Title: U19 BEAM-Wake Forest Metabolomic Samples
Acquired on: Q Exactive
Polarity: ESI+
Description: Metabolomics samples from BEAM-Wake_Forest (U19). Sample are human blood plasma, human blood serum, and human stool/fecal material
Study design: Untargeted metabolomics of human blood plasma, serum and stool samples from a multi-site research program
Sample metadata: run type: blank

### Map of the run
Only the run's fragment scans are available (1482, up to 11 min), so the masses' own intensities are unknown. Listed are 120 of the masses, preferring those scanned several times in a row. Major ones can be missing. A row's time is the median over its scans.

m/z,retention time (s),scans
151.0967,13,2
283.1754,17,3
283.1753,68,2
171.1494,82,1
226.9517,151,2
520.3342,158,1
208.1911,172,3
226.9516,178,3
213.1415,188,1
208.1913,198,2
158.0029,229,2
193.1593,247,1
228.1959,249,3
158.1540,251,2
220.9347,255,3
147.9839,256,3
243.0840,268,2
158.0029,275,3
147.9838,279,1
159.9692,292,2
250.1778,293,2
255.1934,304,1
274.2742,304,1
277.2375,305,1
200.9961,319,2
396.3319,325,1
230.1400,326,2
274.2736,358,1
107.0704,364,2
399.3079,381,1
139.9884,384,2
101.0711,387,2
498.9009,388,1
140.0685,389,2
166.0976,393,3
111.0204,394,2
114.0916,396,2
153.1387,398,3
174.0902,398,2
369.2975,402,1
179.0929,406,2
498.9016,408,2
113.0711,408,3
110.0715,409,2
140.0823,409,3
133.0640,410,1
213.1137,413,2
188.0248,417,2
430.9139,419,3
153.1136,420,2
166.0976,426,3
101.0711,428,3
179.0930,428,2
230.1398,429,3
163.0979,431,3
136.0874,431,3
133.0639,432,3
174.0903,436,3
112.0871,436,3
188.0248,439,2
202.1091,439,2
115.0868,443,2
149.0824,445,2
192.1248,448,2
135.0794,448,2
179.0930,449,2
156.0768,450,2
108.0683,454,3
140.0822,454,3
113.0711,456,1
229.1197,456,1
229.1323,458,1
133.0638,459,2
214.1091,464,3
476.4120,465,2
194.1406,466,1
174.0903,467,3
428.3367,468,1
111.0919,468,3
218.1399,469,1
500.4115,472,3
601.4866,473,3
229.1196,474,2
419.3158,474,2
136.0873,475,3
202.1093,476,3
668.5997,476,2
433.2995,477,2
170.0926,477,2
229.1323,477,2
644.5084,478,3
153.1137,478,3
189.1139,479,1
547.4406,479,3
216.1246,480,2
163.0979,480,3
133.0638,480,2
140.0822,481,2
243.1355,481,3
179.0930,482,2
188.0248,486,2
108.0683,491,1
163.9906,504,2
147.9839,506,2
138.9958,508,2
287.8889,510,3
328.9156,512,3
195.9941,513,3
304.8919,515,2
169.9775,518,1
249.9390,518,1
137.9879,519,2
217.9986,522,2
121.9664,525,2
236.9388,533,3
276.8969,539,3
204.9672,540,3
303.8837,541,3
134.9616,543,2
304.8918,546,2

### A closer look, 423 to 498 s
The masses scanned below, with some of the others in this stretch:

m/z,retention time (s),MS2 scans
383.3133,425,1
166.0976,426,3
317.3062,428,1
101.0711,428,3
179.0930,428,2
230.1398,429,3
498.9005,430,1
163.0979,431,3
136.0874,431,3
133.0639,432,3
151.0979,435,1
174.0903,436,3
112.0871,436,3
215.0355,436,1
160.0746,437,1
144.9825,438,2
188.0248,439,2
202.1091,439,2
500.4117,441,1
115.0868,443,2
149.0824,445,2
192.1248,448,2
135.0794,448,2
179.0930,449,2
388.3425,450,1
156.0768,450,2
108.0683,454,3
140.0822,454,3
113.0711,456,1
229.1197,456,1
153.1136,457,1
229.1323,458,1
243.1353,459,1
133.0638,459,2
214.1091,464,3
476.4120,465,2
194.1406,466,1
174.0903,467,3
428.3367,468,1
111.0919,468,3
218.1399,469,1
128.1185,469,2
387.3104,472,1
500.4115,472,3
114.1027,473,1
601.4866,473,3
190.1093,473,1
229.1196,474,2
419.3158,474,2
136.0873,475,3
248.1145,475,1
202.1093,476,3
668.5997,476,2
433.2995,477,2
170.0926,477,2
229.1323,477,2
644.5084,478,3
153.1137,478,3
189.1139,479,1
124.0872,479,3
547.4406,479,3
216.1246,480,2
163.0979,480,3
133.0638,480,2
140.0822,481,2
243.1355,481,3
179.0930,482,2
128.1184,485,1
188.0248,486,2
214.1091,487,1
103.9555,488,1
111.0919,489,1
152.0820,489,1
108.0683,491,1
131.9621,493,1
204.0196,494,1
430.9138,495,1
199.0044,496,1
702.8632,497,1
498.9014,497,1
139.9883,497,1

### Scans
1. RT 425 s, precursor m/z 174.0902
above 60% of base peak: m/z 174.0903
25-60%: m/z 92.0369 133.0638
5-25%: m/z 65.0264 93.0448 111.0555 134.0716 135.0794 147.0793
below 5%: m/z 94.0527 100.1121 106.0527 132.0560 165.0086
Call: Mass differences fit HCN to 147.0793. Small ions: 134.0716 C7H8N3+, 132.0560 C7H6N3+, 100.1121 C6H14N+.

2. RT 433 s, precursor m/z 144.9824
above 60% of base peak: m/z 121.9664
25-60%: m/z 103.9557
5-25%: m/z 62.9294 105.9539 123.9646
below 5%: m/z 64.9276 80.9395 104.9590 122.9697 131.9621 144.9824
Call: Reads as inorganic or metal-containing ion. Confidence 0.80.

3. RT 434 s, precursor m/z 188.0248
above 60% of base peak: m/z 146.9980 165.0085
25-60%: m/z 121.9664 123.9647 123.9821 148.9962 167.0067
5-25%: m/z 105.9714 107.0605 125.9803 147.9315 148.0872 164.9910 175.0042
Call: Likely iron adduct ion: FeC5H12N2O2+. Confidence 0.65.

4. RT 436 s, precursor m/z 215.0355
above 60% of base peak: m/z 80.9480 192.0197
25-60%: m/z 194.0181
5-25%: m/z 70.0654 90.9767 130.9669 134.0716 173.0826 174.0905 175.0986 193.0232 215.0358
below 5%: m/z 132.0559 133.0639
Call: Likely iron adduct ion: FeC6H13N3O2+. This scan alone may not settle the call. Confidence 0.84.

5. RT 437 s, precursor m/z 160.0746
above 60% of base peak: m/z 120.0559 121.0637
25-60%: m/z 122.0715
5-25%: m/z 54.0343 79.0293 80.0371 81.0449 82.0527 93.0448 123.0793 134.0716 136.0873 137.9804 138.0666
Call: Small ions: 120.0559 C6H6N3+, 93.0448 C5H5N2+, 54.0343 C3H4N+.

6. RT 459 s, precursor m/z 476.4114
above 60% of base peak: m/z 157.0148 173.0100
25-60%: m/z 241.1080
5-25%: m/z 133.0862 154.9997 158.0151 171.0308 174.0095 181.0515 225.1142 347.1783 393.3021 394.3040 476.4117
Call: Small ions: 133.0862 C6H13O3+.

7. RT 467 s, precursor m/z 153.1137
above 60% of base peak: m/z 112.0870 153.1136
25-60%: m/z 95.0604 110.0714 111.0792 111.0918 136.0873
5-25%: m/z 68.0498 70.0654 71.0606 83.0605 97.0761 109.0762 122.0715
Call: Assigned product ions: 136.0873 C7H10N3+, 122.0715 C6H8N3+, 112.0870 C5H10N3+, 111.0918 C6H11N2+, 110.0714 C5H8N3+, 95.0604 C5H7N2+. Composition C7H13N4+; not identified further. Confidence 0.98.

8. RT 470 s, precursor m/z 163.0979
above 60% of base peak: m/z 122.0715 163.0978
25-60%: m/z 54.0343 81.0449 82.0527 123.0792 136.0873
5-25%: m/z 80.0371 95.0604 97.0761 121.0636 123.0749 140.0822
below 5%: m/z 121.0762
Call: Composition C8H11N4+; not identified further. Confidence 1.00.

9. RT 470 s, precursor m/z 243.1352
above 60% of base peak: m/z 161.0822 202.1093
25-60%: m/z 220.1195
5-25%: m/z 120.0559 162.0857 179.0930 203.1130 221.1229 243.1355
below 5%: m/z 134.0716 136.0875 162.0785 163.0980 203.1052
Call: Composition C12H15N6+; not identified further. Another ion of the same compound would help confirm this. Confidence 0.97.

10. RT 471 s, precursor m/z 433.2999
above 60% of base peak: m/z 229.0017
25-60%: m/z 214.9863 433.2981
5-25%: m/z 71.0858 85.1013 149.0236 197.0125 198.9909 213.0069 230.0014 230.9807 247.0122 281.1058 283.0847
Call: Small ions: 85.1013 C6H13+, 71.0858 C5H11+.

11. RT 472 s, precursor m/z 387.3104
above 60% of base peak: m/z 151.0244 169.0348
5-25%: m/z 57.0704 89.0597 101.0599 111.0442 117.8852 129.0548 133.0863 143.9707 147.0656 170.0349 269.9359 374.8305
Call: Small ions: 147.0656 C6H11O4+, 133.0863 C6H13O3+, 129.0548 C6H9O3+, 111.0442 C6H7O2+, 89.0597 C4H9O2+.

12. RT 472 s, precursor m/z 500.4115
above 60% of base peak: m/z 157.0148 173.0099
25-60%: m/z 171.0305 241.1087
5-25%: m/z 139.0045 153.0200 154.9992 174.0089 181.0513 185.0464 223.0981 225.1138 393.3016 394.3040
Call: No confident match or formula.

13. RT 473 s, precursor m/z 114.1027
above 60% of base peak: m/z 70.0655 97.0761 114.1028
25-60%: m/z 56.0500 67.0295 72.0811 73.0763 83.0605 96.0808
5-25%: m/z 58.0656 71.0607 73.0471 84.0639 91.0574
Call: Composition C5H12N3+; not identified further. Confidence 1.00.

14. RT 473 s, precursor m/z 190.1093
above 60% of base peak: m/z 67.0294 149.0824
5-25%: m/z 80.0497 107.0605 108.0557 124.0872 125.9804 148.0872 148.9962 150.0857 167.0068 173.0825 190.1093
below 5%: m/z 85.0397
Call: Fragments: 149.0824 C7H9N4+, 148.0872 C8H10N3+, 108.0557 C5H6N3+, 107.0605 C6H7N2+, 80.0497 C5H6N+, 67.0294 C3H3N2+. Composition C9H12N5+; not identified further. Confidence 0.99.

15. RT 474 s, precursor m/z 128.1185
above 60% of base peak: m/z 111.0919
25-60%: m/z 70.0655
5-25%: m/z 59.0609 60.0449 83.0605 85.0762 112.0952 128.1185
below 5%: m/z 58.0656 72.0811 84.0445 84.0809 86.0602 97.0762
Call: Composition C6H14N3+; not identified further. Confidence 1.00.
Structure candidates for C6H13N3 [M+H]+, most likely first: 2-(2-methyl-4,5-dihydroimidazol-1-yl)ethanamine, CC1=NCCN1CCN (0.10); none of these (0.90)

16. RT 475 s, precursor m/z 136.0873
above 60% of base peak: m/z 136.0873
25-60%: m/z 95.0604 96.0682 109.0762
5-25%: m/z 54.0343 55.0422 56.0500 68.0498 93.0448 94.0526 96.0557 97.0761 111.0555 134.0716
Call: Assigned ions: 109.0762 C6H9N2+, 96.0557 C4H6N3+, 95.0604 C5H7N2+. Composition C7H10N3+; not identified further. Confidence 0.94.

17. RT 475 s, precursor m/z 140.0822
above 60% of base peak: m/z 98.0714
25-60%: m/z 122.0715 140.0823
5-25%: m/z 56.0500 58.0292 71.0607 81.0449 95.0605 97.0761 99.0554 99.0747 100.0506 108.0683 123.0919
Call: Fragments: 122.0715 C6H8N3+, 100.0506 C3H6N3O+, 99.0554 C4H7N2O+, 98.0714 C4H8N3+, 95.0605 C5H7N2+, 58.0292 C2H4NO+. C6H10N3O+; most likely C6H9N3O as [M+H]+. No structure assigned. Confidence 0.84.

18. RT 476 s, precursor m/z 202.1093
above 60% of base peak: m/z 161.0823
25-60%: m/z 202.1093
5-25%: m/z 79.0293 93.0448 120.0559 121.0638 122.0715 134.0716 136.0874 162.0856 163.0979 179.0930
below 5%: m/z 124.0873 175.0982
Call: Assigned ions: 161.0823 C8H9N4+, 136.0874 C7H10N3+, 134.0716 C7H8N3+, 120.0559 C6H6N3+, 93.0448 C5H5N2+, 79.0293 C4H3N2+. Composition C10H12N5+; not identified further. Confidence 0.99.

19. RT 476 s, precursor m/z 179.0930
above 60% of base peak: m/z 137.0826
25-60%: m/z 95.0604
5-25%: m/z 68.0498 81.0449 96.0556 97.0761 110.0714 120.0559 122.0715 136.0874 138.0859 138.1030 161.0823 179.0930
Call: Composition C8H11N4O+; not identified further. Confidence 0.96.

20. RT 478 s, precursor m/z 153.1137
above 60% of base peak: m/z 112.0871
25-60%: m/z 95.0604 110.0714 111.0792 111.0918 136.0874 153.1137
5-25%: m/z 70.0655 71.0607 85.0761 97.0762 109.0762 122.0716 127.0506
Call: Peaks explained: 136.0874 C7H10N3+, 112.0871 C5H10N3+. Composition C7H13N4+; not identified further. Confidence 0.98.

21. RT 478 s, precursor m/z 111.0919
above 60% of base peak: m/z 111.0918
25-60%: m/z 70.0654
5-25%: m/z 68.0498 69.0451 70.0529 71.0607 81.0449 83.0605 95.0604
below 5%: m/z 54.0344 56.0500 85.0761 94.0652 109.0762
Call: Fragments: 71.0607 C3H7N2+, 70.0654 C4H8N+, 69.0451 C3H5N2+. Composition C6H11N2+; not identified further. Confidence 1.00.

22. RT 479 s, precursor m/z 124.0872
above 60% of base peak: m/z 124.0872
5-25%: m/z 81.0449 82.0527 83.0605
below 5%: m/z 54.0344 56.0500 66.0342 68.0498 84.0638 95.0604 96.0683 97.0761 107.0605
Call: Composition C6H10N3+; not identified further. Confidence 1.00.

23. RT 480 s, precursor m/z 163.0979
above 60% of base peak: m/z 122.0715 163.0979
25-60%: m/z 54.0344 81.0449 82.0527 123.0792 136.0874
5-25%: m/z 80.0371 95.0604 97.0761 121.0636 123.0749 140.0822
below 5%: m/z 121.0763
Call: Fragments: 136.0874 C7H10N3+, 122.0715 C6H8N3+, 97.0761 C5H9N2+, 95.0604 C5H7N2+, 81.0449 C4H5N2+, 54.0344 C3H4N+. Composition C8H11N4+; not identified further. Confidence 1.00.

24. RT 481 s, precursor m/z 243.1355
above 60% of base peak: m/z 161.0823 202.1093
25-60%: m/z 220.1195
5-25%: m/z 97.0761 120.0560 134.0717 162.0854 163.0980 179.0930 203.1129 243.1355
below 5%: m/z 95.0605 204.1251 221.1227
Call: Composition C12H15N6+; not identified further. Another ion of the same compound would help confirm this. Confidence 0.97.

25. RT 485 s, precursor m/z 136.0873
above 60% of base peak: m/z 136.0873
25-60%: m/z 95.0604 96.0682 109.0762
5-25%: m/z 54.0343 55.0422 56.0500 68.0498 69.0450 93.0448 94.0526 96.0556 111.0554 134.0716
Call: Peaks explained: 109.0762 C6H9N2+, 96.0556 C4H6N3+, 95.0604 C5H7N2+, 56.0500 C3H6N+. Composition C7H10N3+; not identified further. Confidence 0.94.

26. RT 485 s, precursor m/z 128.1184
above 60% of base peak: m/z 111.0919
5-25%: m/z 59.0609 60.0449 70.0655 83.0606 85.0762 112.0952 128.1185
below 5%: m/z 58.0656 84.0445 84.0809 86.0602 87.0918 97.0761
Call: Fragment formulas: 111.0919 C6H11N2+, 84.0809 C5H10N+, 83.0606 C4H7N2+, 70.0655 C4H8N+. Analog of 1-Methylhistamine (Cn1cnc(CCN)c1); mass difference +2.0157, +H2. 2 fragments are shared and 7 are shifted. Formula C6H13N3, [M+H]+. The link is tentative.

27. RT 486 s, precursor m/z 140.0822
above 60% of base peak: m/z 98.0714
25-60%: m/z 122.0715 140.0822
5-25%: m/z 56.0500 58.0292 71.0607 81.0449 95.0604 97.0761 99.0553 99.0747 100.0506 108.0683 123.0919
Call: Fragment formulas: 122.0715 C6H8N3+, 98.0714 C4H8N3+, 95.0604 C5H7N2+. C6H10N3O+; most likely C6H9N3O as [M+H]+. No structure assigned. Confidence 0.84.

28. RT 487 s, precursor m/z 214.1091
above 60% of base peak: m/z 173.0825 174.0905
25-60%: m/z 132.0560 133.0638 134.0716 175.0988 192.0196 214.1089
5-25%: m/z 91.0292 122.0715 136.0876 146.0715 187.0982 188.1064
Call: Fragment formulas: 173.0825 C9H9N4+, 132.0560 C7H6N3+. Composition C11H12N5+; not identified further. Confidence 0.96.

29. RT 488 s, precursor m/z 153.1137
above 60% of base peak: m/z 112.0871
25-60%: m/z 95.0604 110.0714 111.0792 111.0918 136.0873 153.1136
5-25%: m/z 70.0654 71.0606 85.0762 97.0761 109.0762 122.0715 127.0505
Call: Fragment formulas: 136.0873 C7H10N3+, 112.0871 C5H10N3+. Composition C7H13N4+; not identified further. Confidence 0.98.

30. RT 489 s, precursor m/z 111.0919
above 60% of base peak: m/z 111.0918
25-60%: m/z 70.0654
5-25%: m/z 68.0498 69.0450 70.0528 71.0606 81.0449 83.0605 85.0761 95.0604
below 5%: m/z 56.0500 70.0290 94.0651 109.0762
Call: Composition C6H11N2+; not identified further. Confidence 1.00.

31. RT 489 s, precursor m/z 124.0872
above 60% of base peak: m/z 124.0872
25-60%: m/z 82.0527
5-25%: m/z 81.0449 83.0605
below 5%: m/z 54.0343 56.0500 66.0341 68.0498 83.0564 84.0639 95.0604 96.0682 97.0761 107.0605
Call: Composition C6H10N3+; not identified further. Confidence 1.00.

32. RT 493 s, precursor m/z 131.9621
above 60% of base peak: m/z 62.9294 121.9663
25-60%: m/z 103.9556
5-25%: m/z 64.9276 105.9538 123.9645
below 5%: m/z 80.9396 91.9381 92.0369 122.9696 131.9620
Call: Reads as inorganic or metal-containing ion. Confidence 0.80.

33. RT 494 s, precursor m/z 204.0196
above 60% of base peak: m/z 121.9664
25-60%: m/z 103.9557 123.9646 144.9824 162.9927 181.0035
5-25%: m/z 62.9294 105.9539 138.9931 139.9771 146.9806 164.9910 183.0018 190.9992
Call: Reads as metal adduct ion. Confidence 0.71.

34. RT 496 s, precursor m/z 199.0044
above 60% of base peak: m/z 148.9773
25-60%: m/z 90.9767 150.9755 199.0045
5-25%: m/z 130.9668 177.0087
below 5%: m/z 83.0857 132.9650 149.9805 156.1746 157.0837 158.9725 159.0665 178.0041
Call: Reads as inorganic or metal-containing ion. Confidence 0.80.

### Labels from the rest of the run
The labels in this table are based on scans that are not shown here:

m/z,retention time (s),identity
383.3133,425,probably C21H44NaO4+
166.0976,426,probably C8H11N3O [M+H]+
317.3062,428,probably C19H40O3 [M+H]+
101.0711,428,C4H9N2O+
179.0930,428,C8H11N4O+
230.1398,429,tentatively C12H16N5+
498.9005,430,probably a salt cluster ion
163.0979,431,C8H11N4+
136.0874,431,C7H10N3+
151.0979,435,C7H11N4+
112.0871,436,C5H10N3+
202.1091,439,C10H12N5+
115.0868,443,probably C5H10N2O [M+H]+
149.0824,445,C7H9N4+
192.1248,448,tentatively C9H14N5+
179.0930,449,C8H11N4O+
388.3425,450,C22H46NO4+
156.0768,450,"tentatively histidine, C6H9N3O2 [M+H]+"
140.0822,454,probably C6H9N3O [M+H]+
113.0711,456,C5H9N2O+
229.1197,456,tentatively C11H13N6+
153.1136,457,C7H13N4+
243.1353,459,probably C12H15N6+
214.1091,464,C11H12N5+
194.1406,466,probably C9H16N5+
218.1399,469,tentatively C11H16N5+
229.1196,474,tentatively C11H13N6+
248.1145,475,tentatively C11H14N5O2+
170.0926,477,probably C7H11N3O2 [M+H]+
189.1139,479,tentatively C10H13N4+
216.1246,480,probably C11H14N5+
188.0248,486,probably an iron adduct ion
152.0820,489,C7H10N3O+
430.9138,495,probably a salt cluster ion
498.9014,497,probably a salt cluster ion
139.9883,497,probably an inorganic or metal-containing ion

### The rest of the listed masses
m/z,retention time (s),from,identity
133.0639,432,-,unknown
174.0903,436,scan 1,unknown
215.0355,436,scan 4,probably an iron adduct ion
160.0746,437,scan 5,unknown
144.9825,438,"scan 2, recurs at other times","probably an inorganic or metal-containing ion (perhaps background, or a peak's tail)"
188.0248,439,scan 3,probably an iron adduct ion
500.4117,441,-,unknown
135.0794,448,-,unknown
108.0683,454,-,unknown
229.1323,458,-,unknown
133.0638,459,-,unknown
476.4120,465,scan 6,unknown
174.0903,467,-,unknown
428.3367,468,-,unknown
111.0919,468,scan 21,C6H11N2+
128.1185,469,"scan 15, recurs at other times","C6H14N3+ (perhaps background, or a peak's tail)"
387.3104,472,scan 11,unknown
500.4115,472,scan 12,unknown
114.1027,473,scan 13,C5H12N3+
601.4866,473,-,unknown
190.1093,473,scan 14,C9H12N5+
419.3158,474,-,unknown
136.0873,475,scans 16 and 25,C7H10N3+
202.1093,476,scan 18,C10H12N5+
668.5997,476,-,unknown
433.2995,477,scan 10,unknown
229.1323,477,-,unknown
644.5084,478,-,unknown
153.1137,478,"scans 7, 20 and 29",C7H13N4+
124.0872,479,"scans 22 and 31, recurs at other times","C6H10N3+ (perhaps background, or a peak's tail)"
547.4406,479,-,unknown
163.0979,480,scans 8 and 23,C8H11N4+
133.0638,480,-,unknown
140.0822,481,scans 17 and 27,probably C6H9N3O [M+H]+
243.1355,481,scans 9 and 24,probably C12H15N6+
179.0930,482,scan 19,C8H11N4O+
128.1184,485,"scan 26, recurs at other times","probably C6H13N3 [M+H]+ (perhaps background, or a peak's tail)"
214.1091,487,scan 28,C11H12N5+
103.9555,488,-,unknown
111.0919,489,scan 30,C6H11N2+
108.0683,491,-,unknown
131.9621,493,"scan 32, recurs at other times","probably an inorganic or metal-containing ion (perhaps background, or a peak's tail)"
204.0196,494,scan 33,probably a metal adduct ion
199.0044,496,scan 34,probably an inorganic or metal-containing ion
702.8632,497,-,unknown